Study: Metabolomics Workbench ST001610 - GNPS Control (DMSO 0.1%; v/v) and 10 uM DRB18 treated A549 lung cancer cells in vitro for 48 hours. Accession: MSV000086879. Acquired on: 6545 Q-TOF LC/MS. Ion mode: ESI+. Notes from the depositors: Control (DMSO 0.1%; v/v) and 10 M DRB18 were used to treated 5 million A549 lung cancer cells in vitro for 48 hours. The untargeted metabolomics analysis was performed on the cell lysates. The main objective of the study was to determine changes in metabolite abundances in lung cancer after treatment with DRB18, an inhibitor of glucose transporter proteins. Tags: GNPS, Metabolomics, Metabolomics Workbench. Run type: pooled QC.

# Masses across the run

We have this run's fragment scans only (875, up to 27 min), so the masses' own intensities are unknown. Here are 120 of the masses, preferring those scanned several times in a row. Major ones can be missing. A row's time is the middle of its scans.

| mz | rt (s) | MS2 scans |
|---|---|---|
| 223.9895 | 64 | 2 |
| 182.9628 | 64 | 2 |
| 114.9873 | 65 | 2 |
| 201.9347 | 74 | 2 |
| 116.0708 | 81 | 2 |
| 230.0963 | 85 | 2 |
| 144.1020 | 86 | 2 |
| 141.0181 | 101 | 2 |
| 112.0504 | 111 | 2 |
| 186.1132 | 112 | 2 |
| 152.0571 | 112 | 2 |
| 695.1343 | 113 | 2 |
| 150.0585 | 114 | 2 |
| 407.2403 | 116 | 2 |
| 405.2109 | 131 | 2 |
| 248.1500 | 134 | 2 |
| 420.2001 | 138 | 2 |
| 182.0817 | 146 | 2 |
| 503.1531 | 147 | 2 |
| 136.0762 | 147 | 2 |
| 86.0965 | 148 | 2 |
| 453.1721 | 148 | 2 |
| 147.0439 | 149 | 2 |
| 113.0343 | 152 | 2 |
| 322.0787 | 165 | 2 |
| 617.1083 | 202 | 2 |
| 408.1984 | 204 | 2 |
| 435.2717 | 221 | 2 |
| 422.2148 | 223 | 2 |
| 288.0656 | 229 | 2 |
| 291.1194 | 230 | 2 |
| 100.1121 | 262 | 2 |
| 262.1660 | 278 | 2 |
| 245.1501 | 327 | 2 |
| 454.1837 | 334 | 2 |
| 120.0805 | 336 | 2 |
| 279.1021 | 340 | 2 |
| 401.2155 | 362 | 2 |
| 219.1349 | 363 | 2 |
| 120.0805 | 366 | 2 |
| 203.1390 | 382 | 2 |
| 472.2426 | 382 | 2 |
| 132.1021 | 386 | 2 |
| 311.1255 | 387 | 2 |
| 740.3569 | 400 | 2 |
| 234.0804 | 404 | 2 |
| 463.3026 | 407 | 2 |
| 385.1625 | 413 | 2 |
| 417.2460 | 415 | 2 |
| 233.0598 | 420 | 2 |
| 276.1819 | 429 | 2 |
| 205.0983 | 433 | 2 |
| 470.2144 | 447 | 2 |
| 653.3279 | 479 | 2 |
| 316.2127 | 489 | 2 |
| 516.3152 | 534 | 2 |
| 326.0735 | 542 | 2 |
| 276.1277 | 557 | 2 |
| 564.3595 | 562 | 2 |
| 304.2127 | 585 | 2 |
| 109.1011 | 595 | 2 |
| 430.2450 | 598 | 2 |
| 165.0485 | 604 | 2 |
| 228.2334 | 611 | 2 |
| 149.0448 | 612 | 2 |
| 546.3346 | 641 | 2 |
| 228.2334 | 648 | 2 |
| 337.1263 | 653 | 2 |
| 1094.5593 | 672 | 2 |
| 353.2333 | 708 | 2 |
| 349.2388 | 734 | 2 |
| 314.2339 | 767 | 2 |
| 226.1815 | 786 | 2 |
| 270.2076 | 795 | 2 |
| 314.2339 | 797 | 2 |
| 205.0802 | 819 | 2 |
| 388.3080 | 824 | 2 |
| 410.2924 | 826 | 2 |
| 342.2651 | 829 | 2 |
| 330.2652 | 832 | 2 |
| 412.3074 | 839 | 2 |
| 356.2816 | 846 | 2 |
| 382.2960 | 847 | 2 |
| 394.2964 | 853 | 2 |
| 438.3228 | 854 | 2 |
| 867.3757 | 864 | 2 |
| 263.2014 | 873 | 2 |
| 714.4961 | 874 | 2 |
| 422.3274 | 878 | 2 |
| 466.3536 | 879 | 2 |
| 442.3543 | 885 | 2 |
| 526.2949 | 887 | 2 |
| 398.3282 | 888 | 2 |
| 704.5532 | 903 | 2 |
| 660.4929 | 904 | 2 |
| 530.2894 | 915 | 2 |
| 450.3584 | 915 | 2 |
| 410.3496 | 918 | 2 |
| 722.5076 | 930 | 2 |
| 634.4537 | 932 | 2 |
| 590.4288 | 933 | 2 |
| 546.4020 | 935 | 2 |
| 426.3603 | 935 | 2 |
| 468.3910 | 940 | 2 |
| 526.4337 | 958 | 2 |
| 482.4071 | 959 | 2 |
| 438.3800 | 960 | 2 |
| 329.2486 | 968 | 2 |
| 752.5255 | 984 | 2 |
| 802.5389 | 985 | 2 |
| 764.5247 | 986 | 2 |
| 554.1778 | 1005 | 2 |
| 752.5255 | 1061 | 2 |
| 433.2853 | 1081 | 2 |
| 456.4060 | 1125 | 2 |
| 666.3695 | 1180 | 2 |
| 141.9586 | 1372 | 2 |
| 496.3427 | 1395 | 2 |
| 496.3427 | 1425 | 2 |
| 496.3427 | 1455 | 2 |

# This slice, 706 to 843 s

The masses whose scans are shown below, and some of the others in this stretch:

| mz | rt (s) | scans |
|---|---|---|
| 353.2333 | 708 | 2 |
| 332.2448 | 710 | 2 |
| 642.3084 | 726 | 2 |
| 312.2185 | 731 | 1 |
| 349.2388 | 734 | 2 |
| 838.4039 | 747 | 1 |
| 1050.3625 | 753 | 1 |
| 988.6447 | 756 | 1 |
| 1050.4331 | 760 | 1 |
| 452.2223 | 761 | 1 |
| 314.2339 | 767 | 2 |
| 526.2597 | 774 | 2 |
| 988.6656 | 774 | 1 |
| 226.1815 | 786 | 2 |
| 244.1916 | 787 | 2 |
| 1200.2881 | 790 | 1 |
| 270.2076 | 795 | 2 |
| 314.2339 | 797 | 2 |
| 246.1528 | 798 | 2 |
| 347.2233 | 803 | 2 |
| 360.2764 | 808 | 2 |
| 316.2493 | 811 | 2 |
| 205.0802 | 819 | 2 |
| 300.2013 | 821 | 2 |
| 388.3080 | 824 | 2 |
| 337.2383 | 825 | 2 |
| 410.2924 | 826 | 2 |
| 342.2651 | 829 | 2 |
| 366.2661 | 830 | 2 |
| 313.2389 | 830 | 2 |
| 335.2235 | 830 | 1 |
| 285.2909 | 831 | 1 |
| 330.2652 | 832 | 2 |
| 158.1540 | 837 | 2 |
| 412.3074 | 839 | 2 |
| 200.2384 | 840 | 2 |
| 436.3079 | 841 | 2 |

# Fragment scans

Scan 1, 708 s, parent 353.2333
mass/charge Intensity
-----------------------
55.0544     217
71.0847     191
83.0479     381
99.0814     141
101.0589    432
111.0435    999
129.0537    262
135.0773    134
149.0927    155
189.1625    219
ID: C20H33O5+; most likely C20H32O5 as [M+H]+. No structure assigned. Confidence 0.84.
Possible structures (probability):
  PGI2, CCCCCC(O)C=CC1C(O)CC2OC(=CCCCC(=O)O)CC21 as [M+H]+ (30%)
  6,15-diketo-13,14-dihydroprostaglandinf1alpha, CCCCCC(=O)CCC1C(O)CC(O)C1CC(=O)CCCCC(=O)O as [M+H-H2O]+ (15%)
  none of these (55%)
Assigned peaks:
  m/z 55.0544 C4H7+
  m/z 71.0847 C5H11+
  m/z 99.0814 C6H11O+
  m/z 101.0589 C5H9O2+
  m/z 111.0435 C6H7O2+
  m/z 129.0537 C6H9O3+
  m/z 189.1625 C14H21+

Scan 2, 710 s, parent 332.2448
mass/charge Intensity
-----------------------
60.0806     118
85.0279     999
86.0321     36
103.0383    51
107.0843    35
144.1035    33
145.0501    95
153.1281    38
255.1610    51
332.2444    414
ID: CAR 10:0;O, C17H33NO5, [M+H]+; acylcarnitine by its class-specific fragments. Only the carbons, unsaturation and extra oxygens of the chain are known.
Assigned peaks:
  m/z 60.0806 C3H10N+
  m/z 85.0279 C4H5O2+
  m/z 103.0383 C4H7O3+
  m/z 145.0501 C6H9O4+
  m/z 332.2444 C17H34NO5+ precursor

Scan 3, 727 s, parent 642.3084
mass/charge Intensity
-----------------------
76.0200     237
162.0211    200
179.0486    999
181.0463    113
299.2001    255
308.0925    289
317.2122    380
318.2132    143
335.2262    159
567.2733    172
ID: C30H48N3O10S+; most likely C30H47N3O10S as [M+H]+. No structure assigned. Confidence 0.83.
Possible structures for C30H47N3O10S [M+H]+ (probability):
  prostaglandin A2-S-(R)-glutathione, CCCCCC(O)C=CC1C(SCC(NC(=O)CCC(N)C(=O)O)C(=O)NCC(=O)O)CC(=O)C1CC=CCCCC(=O)O (14%)
  prostaglandin J2-S-(S)-glutathione, CCCCCC(O)C=CC1C(=O)CC(SCC(NC(=O)CCC(N)C(=O)O)C(=O)NCC(=O)O)C1CC=CCCCC(=O)O (10%)
  CCCCCC(=O)CC(SCC(NC(=O)CCC(N)C(=O)O)C(=O)NCC(=O)O)C1C(=O)CCC1CC=CCCCC(=O)O (in silico) (3%)
  none of these (73%)
Assigned peaks:
  m/z 181.0463 C4H9N2O6+
  m/z 299.2001 C20H27O2+
  m/z 335.2262 C17H35O4S+
  m/z 567.2733 C28H43N2O8S+

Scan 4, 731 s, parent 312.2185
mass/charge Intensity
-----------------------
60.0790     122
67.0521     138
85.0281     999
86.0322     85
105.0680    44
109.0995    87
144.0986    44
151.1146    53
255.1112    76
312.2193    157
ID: The ion is C17H30NO4+. A better scan would help confirm this. Confidence 0.97.
Assigned peaks:
  m/z 85.0281 C4H5O2+
  m/z 312.2193 C17H30NO4+ precursor

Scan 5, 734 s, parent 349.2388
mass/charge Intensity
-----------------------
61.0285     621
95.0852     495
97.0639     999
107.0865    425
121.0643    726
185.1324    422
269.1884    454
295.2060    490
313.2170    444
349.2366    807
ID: C21H33O4+; most likely C21H32O4 as [M+H]+. No structure assigned. Confidence 0.98.
Possible structures for C21H32O4 [M+H]+ (probability):
  20beta-dihydrocorticosterone, CC12CCC(=O)C=C1CCC1C2C(O)CC2(C)C(C(O)CO)CCC12 (45%)
  CC(O)C1(O)CCC2C3CCC4=CC(=O)CCC4(C)C3C(O)CC21C (10%)
  CC(O)C1(O)CCC2C3CC(O)C4=CC(=O)CCC4(C)C3CCC21C (5%)
  none of these (40%)
Assigned peaks:
  m/z 61.0285 C2H5O2+
  m/z 95.0852 C7H11+
  m/z 97.0639 C6H9O+
  m/z 107.0865 C8H11+
  m/z 121.0643 C8H9O+
  m/z 185.1324 C14H17+
  m/z 269.1884 C19H25O+
  m/z 295.2060 C21H27O+
  m/z 313.2170 C21H29O2+
  m/z 349.2366 C21H33O4+ precursor

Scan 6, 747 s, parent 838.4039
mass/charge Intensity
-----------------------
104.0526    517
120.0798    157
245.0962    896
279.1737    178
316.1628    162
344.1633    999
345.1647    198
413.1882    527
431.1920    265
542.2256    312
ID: Tentative composition C38H60N7O12S+. Confidence 0.69.
Assigned peaks:
  m/z 104.0526 C4H10NS+
  m/z 120.0798 C8H10N+

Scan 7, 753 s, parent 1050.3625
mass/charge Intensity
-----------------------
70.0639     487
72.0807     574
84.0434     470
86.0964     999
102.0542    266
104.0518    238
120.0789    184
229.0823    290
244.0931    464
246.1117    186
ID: By mass alone: 102.0542 C4H8NO2+, 86.0964 C5H12N+, 72.0807 C4H10N+.

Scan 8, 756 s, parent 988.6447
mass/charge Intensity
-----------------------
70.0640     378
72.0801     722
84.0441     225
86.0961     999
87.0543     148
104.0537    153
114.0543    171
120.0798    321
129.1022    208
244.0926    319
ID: By mass alone: 114.0543 C5H8NO2+, 87.0543 C3H7N2O+, 86.0961 C5H12N+, 84.0441 C4H6NO+, 72.0801 C4H10N+, 70.0640 C4H8N+.

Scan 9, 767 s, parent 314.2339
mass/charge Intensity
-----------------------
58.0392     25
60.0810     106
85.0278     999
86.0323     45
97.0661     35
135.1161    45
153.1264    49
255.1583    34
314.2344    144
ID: Lipid: CAR 10:1 (C17H31NO4, [M+H]+).
Assigned peaks:
  m/z 60.0810 C3H10N+
  m/z 85.0278 C4H5O2+
  m/z 135.1161 C10H15+
  m/z 153.1264 C10H17O+
  m/z 314.2344 C17H32NO4+ precursor

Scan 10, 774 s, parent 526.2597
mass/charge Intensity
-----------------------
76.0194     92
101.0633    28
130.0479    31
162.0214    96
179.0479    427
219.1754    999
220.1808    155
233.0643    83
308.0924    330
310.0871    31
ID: C25H40N3O7S+; most likely C25H39N3O7S as [M+H]+. No structure assigned. Confidence 0.94. Class: Carboxylic acids and derivatives.
Assigned peaks:
  m/z 162.0214 C5H8NO3S+
  m/z 219.1754 C15H23O+

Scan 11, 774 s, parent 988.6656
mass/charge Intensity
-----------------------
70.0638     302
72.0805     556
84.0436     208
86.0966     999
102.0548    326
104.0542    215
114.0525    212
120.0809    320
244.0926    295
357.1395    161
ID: By mass alone: 120.0809 C8H10N+, 102.0548 C4H8NO2+, 86.0966 C5H12N+, 72.0805 C4H10N+.

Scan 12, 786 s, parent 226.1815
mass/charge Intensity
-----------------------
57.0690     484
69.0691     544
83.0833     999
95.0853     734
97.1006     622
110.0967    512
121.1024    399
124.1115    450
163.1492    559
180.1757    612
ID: C13H24NO2+; most likely C13H23NO2 as [M+H]+. No structure assigned.

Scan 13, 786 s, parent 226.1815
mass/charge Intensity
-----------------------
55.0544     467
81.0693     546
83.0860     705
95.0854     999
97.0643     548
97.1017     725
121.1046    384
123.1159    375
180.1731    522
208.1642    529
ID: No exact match. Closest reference: FA 13:1;O2 ([M+H-H2O]+ 227.1642), shifted by -0.9840 (+HN -O). Ion formula C13H24NO2+. The link is tentative.
Assigned peaks:
  m/z 55.0544 C4H7+
  m/z 81.0693 C6H9+
  m/z 83.0860 C6H11+
  m/z 95.0854 C7H11+
  m/z 97.0643 C6H9O+
  m/z 97.1017 C7H13+
  m/z 123.1159 C9H15+

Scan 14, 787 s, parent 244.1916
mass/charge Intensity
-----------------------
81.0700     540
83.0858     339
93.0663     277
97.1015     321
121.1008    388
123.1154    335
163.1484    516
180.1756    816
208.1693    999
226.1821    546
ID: C13H26NO3+; most likely C13H25NO3 as [M+H]+. No structure assigned. Confidence 0.93.
Possible structures for C13H25NO3 [M+H]+ (probability):
  13-amino-13-oxotridecanoic acid, NC(=O)CCCCCCCCCCCC(=O)O (in silico) (21%)
  none of these (79%)
Assigned peaks:
  m/z 81.0700 C6H9+
  m/z 83.0858 C6H11+
  m/z 97.1015 C7H13+
  m/z 121.1008 C9H13+
  m/z 163.1484 C12H19+
  m/z 180.1756 C12H22N+
  m/z 208.1693 C13H22NO+

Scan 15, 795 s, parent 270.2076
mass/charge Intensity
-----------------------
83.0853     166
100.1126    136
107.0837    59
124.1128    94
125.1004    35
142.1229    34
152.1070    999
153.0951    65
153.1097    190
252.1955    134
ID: C15H28NO3+; most likely C15H27NO3 as [M+H]+. No structure assigned. Confidence 0.94.
Assigned peaks:
  m/z 83.0853 C6H11+
  m/z 100.1126 C6H14N+
  m/z 124.1128 C8H14N+
  m/z 152.1070 C9H14NO+
  m/z 252.1955 C15H26NO2+

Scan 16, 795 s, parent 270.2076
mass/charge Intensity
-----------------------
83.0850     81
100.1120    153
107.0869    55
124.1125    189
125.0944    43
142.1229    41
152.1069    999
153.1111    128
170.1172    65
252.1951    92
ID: C15H28NO3+; most likely C15H27NO3 as [M+H]+. No structure assigned. Confidence 0.94.
Assigned peaks:
  m/z 83.0850 C6H11+
  m/z 100.1120 C6H14N+
  m/z 124.1125 C8H14N+
  m/z 142.1229 C8H16NO+
  m/z 152.1069 C9H14NO+
  m/z 170.1172 C9H16NO2+
  m/z 252.1951 C15H26NO2+

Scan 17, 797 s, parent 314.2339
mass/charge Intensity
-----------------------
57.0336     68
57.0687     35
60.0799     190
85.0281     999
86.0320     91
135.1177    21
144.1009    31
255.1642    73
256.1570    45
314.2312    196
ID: The ion is C17H32NO4+. Confidence 1.00.
Assigned peaks:
  m/z 57.0336 C3H5O+
  m/z 60.0799 C3H10N+
  m/z 85.0281 C4H5O2+
  m/z 314.2312 C17H32NO4+ precursor

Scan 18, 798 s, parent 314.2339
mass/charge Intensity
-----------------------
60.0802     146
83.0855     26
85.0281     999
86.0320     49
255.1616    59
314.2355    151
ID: [M+H]+ of CAR 10:1, C17H31NO4 (rule-based lipid annotation).
Assigned peaks:
  m/z 60.0802 C3H10N+
  m/z 85.0281 C4H5O2+
  m/z 314.2355 C17H32NO4+ precursor

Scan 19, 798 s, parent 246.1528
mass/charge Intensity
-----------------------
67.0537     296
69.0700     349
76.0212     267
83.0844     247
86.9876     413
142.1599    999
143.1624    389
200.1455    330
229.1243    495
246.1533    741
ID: Tentatively 2-octyl-1,3-thiazolidine-4-carboxylic acid, CCCCCCCCC1NC(C(=O)O)CS1 (C12H23NO2S, [M+H]+). Confidence 0.56.
Possible structures for C12H23NO2S [M+H]+ (probability):
  2-octyl-1,3-thiazolidine-4-carboxylic acid, CCCCCCCCC1NC(C(=O)O)CS1 (56%)
  CCCCCC=CCCNC(CS)C(=O)O (in silico) (3%)
  none of these (41%)
Assigned peaks:
  m/z 67.0537 C5H7+
  m/z 69.0700 C5H9+
  m/z 76.0212 C2H6NS+
  m/z 83.0844 C6H11+
  m/z 142.1599 C9H20N+
  m/z 200.1455 C11H22NS+
  m/z 229.1243 C12H21O2S+
  m/z 246.1533 C12H24NO2S+ precursor

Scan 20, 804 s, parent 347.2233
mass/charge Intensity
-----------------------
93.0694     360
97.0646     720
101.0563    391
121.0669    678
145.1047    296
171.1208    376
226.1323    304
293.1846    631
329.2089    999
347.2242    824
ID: Tentatively Corticosterone, CC12CCC(=O)C=C1CCC1C2C(O)CC2(C)C(C(=O)CO)CCC12 or a related isomer (C21H30O4, [M+H]+).

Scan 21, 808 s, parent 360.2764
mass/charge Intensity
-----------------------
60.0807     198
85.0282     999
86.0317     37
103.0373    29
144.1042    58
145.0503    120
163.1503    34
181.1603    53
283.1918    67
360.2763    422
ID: acylcarnitine; CAR 12:0;O; C19H37NO5; [M+H]+. The places of the oxygens and of any double bond are not determined.
Assigned peaks:
  m/z 60.0807 C3H10N+
  m/z 85.0282 C4H5O2+
  m/z 145.0503 C6H9O4+
  m/z 283.1918 C16H27O4+
  m/z 360.2763 C19H38NO5+ precursor

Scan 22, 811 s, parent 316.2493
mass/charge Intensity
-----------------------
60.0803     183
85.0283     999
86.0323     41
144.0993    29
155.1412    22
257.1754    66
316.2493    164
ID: Lipid CAR 10:0 (C17H33NO4, [M+H]+), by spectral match.
Assigned peaks:
  m/z 60.0803 C3H10N+
  m/z 85.0283 C4H5O2+
  m/z 257.1754 C14H25O4+
  m/z 316.2493 C17H34NO4+ precursor

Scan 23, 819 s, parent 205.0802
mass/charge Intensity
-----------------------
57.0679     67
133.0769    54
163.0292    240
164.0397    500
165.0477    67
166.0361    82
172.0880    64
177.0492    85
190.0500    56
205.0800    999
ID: Tentative composition C11H13N2S+. The call may need more than this one scan. Confidence 0.84.
Possible structures for C11H12N2S [M+H]+ (probability):
  1-methyl-2-prop-2-enylsulfanylbenzimidazole, C=CCSc1nc2ccccc2n1C (15%)
  none of these (85%)
Assigned peaks:
  m/z 133.0769 C8H9N2+
  m/z 164.0397 C8H8N2S+•
  m/z 165.0477 C8H9N2S+
  m/z 177.0492 C9H9N2S+
  m/z 205.0800 C11H13N2S+ precursor

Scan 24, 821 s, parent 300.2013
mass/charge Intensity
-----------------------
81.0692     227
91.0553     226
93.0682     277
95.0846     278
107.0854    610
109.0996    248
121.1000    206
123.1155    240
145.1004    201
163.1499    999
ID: By mass alone: 91.0553 C7H7+, 81.0692 C6H9+.

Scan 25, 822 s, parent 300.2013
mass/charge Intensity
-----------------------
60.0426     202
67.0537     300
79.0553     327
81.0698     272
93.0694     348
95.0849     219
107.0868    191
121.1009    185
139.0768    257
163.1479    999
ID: The ion is C16H30NO2S+. Confidence 0.93.
Assigned peaks:
  m/z 67.0537 C5H7+
  m/z 79.0553 C6H7+
  m/z 81.0698 C6H9+
  m/z 93.0694 C7H9+
  m/z 95.0849 C7H11+
  m/z 121.1009 C9H13+
  m/z 163.1479 C12H19+

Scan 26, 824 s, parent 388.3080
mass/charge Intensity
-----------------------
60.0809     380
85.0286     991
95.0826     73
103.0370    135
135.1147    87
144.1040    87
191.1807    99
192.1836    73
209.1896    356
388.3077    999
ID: CAR 14:0;O, C21H41NO5, [M+H]+; acylcarnitine by its class-specific fragments.
Assigned peaks:
  m/z 60.0809 C3H10N+
  m/z 85.0286 C4H5O2+
  m/z 191.1807 C14H23+
  m/z 209.1896 C14H25O+
  m/z 388.3077 C21H42NO5+ precursor

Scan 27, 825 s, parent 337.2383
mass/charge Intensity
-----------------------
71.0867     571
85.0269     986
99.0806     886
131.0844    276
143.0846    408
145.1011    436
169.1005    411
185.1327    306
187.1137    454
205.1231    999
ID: The ion is C20H33O4+. A better scan would help confirm this.

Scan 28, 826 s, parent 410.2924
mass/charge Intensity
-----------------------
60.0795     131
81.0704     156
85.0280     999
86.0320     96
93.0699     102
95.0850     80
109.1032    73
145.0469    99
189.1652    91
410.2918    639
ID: Elutes with scan 26, and the two masses fit one molecule, C21H41NO5, as [M+H]+ there and [M+Na]+ here. Going by this scan only: acylcarnitine; CAR 16:3;O; C23H39NO5; [M+H]+.
Assigned peaks:
  m/z 81.0704 C6H9+
  m/z 85.0280 C4H5O2+
  m/z 93.0699 C7H9+
  m/z 95.0850 C7H11+
  m/z 410.2918 C23H40NO5+ precursor

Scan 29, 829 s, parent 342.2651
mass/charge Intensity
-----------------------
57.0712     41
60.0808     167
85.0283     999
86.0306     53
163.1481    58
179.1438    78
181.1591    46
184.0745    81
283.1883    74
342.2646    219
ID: Level 3: CAR 12:1 | C19H35NO4 | [M+H]+.
Assigned peaks:
  m/z 60.0808 C3H10N+
  m/z 85.0283 C4H5O2+
  m/z 163.1481 C12H19+
  m/z 179.1438 C12H19O+
  m/z 181.1591 C12H21O+
  m/z 342.2646 C19H36NO4+ precursor

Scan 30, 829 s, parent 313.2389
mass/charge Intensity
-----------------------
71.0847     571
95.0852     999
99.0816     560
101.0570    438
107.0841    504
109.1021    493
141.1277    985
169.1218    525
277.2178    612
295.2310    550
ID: The ion is C18H33O4+.

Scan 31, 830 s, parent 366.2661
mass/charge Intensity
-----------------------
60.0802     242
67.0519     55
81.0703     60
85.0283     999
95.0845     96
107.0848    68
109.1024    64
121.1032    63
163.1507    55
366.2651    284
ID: Tentatively the lipid CAR 14:3 (C21H35NO4, [M+H]+). Confidence 0.66.
Assigned peaks:
  m/z 60.0802 C3H10N+
  m/z 81.0703 C6H9+
  m/z 85.0283 C4H5O2+
  m/z 95.0845 C7H11+
  m/z 107.0848 C8H11+
  m/z 366.2651 C21H36NO4+ precursor

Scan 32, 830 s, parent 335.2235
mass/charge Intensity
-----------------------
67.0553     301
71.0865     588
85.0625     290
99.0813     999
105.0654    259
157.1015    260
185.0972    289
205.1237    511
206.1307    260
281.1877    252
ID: C20H31O4+; most likely C20H30O4 as [M+H]+. No structure assigned. Confidence 0.78.
Assigned peaks:
  m/z 67.0553 C5H7+
  m/z 71.0865 C5H11+
  m/z 99.0813 C6H11O+
  m/z 157.1015 C12H13+
  m/z 205.1237 C13H17O2+
  m/z 206.1307 C13H18O2+•

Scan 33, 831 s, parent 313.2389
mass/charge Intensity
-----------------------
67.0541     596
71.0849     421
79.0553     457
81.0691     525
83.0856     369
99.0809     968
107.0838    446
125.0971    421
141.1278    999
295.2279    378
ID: C18H33O4+; most likely C18H32O4 as [M+H]+. No structure assigned. Confidence 0.82.
Possible structures for C18H32O4 [M+H]+ (probability):
  CCCCCC(=O)CCCC(=O)CCCCCCCC(=O)O (in silico) (13%)
  CCCCCC1OC1CC1OC1CCCCCCCC(=O)O (5%)
  none of these (82%)
Assigned peaks:
  m/z 67.0541 C5H7+
  m/z 71.0849 C5H11+
  m/z 79.0553 C6H7+
  m/z 81.0691 C6H9+
  m/z 83.0856 C6H11+
  m/z 99.0809 C6H11O+
  m/z 125.0971 C8H13O+
  m/z 141.1278 C9H17O+
  m/z 295.2279 C18H31O3+

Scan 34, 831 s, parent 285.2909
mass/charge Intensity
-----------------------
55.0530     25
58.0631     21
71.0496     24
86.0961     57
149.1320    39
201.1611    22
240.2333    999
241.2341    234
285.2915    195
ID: Tentative composition C17H37N2O+. The call may need more than this one scan. Confidence 0.68.
Possible structures for C17H36N2O [M+H]+ (probability):
  N-[3-(Dimethylamino)propyl]dodecanamide, CCCCCCCCCCCC(=O)NCCCN(C)C (50%)
  none of these (50%)
Assigned peaks:
  m/z 86.0961 C5H12N+
  m/z 240.2333 C15H30NO+
  m/z 285.2915 C17H37N2O+ precursor

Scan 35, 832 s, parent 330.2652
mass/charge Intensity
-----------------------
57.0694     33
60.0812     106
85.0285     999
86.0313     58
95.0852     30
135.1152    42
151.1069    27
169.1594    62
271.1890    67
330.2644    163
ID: Level 3: CAR 11:0 | C18H35NO4 | [M+H]+.
Assigned peaks:
  m/z 60.0812 C3H10N+
  m/z 85.0285 C4H5O2+
  m/z 169.1594 C11H21O+
  m/z 271.1890 C15H27O4+
  m/z 330.2644 C18H36NO4+ precursor

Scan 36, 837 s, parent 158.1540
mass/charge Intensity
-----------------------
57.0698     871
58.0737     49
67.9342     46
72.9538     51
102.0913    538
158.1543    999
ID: C9H20NO+; most likely C9H19NO as [M+H]+. No structure assigned. Confidence 0.91.
Possible structures for C9H19NO [M+H]+ (probability):
  N,N-dibutylformamide, CCCCN(C=O)CCCC (39%)
  none of these (61%)
Assigned peaks:
  m/z 57.0698 C4H9+
  m/z 102.0913 C5H12NO+
  m/z 158.1543 C9H20NO+ precursor

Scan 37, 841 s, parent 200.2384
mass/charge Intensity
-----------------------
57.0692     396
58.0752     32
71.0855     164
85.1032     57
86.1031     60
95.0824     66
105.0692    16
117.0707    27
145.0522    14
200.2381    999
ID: The ion is C13H30N+. A better scan would help confirm this. Confidence 0.98.
Assigned peaks:
  m/z 57.0692 C4H9+
  m/z 71.0855 C5H11+
  m/z 200.2381 C13H30N+ precursor

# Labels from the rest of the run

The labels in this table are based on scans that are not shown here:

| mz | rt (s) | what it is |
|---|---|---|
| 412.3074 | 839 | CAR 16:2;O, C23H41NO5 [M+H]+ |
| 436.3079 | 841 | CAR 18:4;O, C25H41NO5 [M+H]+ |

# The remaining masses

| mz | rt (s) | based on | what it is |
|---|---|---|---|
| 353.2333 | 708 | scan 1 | probably C20H32O5 [M+H]+ |
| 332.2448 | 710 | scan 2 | CAR 10:0;O, C17H33NO5 [M+H]+ |
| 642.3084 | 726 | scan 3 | probably C30H47N3O10S [M+H]+ |
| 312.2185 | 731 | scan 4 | probably C17H30NO4+ |
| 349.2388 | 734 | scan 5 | probably C21H32O4 [M+H]+ |
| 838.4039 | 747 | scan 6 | tentatively C38H60N7O12S+ |
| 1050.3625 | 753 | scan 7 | unknown |
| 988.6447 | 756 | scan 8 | unknown |
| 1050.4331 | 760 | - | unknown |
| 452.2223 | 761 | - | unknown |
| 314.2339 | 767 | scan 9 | CAR 10:1, C17H31NO4 [M+H]+ |
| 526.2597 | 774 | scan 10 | probably C25H39N3O7S [M+H]+ |
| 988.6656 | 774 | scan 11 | unknown |
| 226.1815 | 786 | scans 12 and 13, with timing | probably [M+H-H2O]+ of the molecule that gives 244.1916 (C13H25NO3) |
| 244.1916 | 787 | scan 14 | probably C13H25NO3 [M+H]+ |
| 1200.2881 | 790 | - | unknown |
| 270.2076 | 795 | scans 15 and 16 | probably C15H27NO3 [M+H]+ |
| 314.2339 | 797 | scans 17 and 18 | CAR 10:1, C17H31NO4 [M+H]+ |
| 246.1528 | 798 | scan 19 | tentatively 2-octyl-1,3-thiazolidine-4-carboxylic acid, C12H23NO2S [M+H]+ |
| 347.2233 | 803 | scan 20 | tentatively Corticosterone or an isomer, C21H30O4 [M+H]+ |
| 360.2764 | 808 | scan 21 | CAR 12:0;O, C19H37NO5 [M+H]+ |
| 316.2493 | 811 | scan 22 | putatively CAR 10:0, C17H33NO4 [M+H]+ |
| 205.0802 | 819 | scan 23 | tentatively C11H13N2S+ |
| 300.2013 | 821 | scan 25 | C16H30NO2S+ |
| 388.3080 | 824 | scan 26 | CAR 14:0;O, C21H41NO5 [M+H]+ |
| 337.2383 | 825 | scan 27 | probably C20H33O4+ |
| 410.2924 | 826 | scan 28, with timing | CAR 16:3;O, C23H39NO5 [M+H]+, though it may just be [M+Na]+ of the molecule that gives 388.3080 (CAR 14:0;O) |
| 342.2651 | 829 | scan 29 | CAR 12:1, C19H35NO4 [M+H]+ |
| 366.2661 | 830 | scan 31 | tentatively CAR 14:3, C21H35NO4 [M+H]+ |
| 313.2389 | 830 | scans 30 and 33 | probably C18H32O4 [M+H]+ |
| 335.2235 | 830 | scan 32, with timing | probably C20H30O4 [M+H]+, though it may just be [M+Na]+ of the molecule that gives 313.2389 (C18H32O4) |
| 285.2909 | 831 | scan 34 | tentatively C17H37N2O+ |
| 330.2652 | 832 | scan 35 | CAR 11:0, C18H35NO4 [M+H]+ |
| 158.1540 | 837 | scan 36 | probably C9H19NO [M+H]+ |
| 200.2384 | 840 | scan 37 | probably C13H30N+ |

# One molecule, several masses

- At 787 s, 2 masses probably come from one molecule, C13H25NO3: 244.1916 [M+H]+ and 226.1815 [M+H-H2O]+.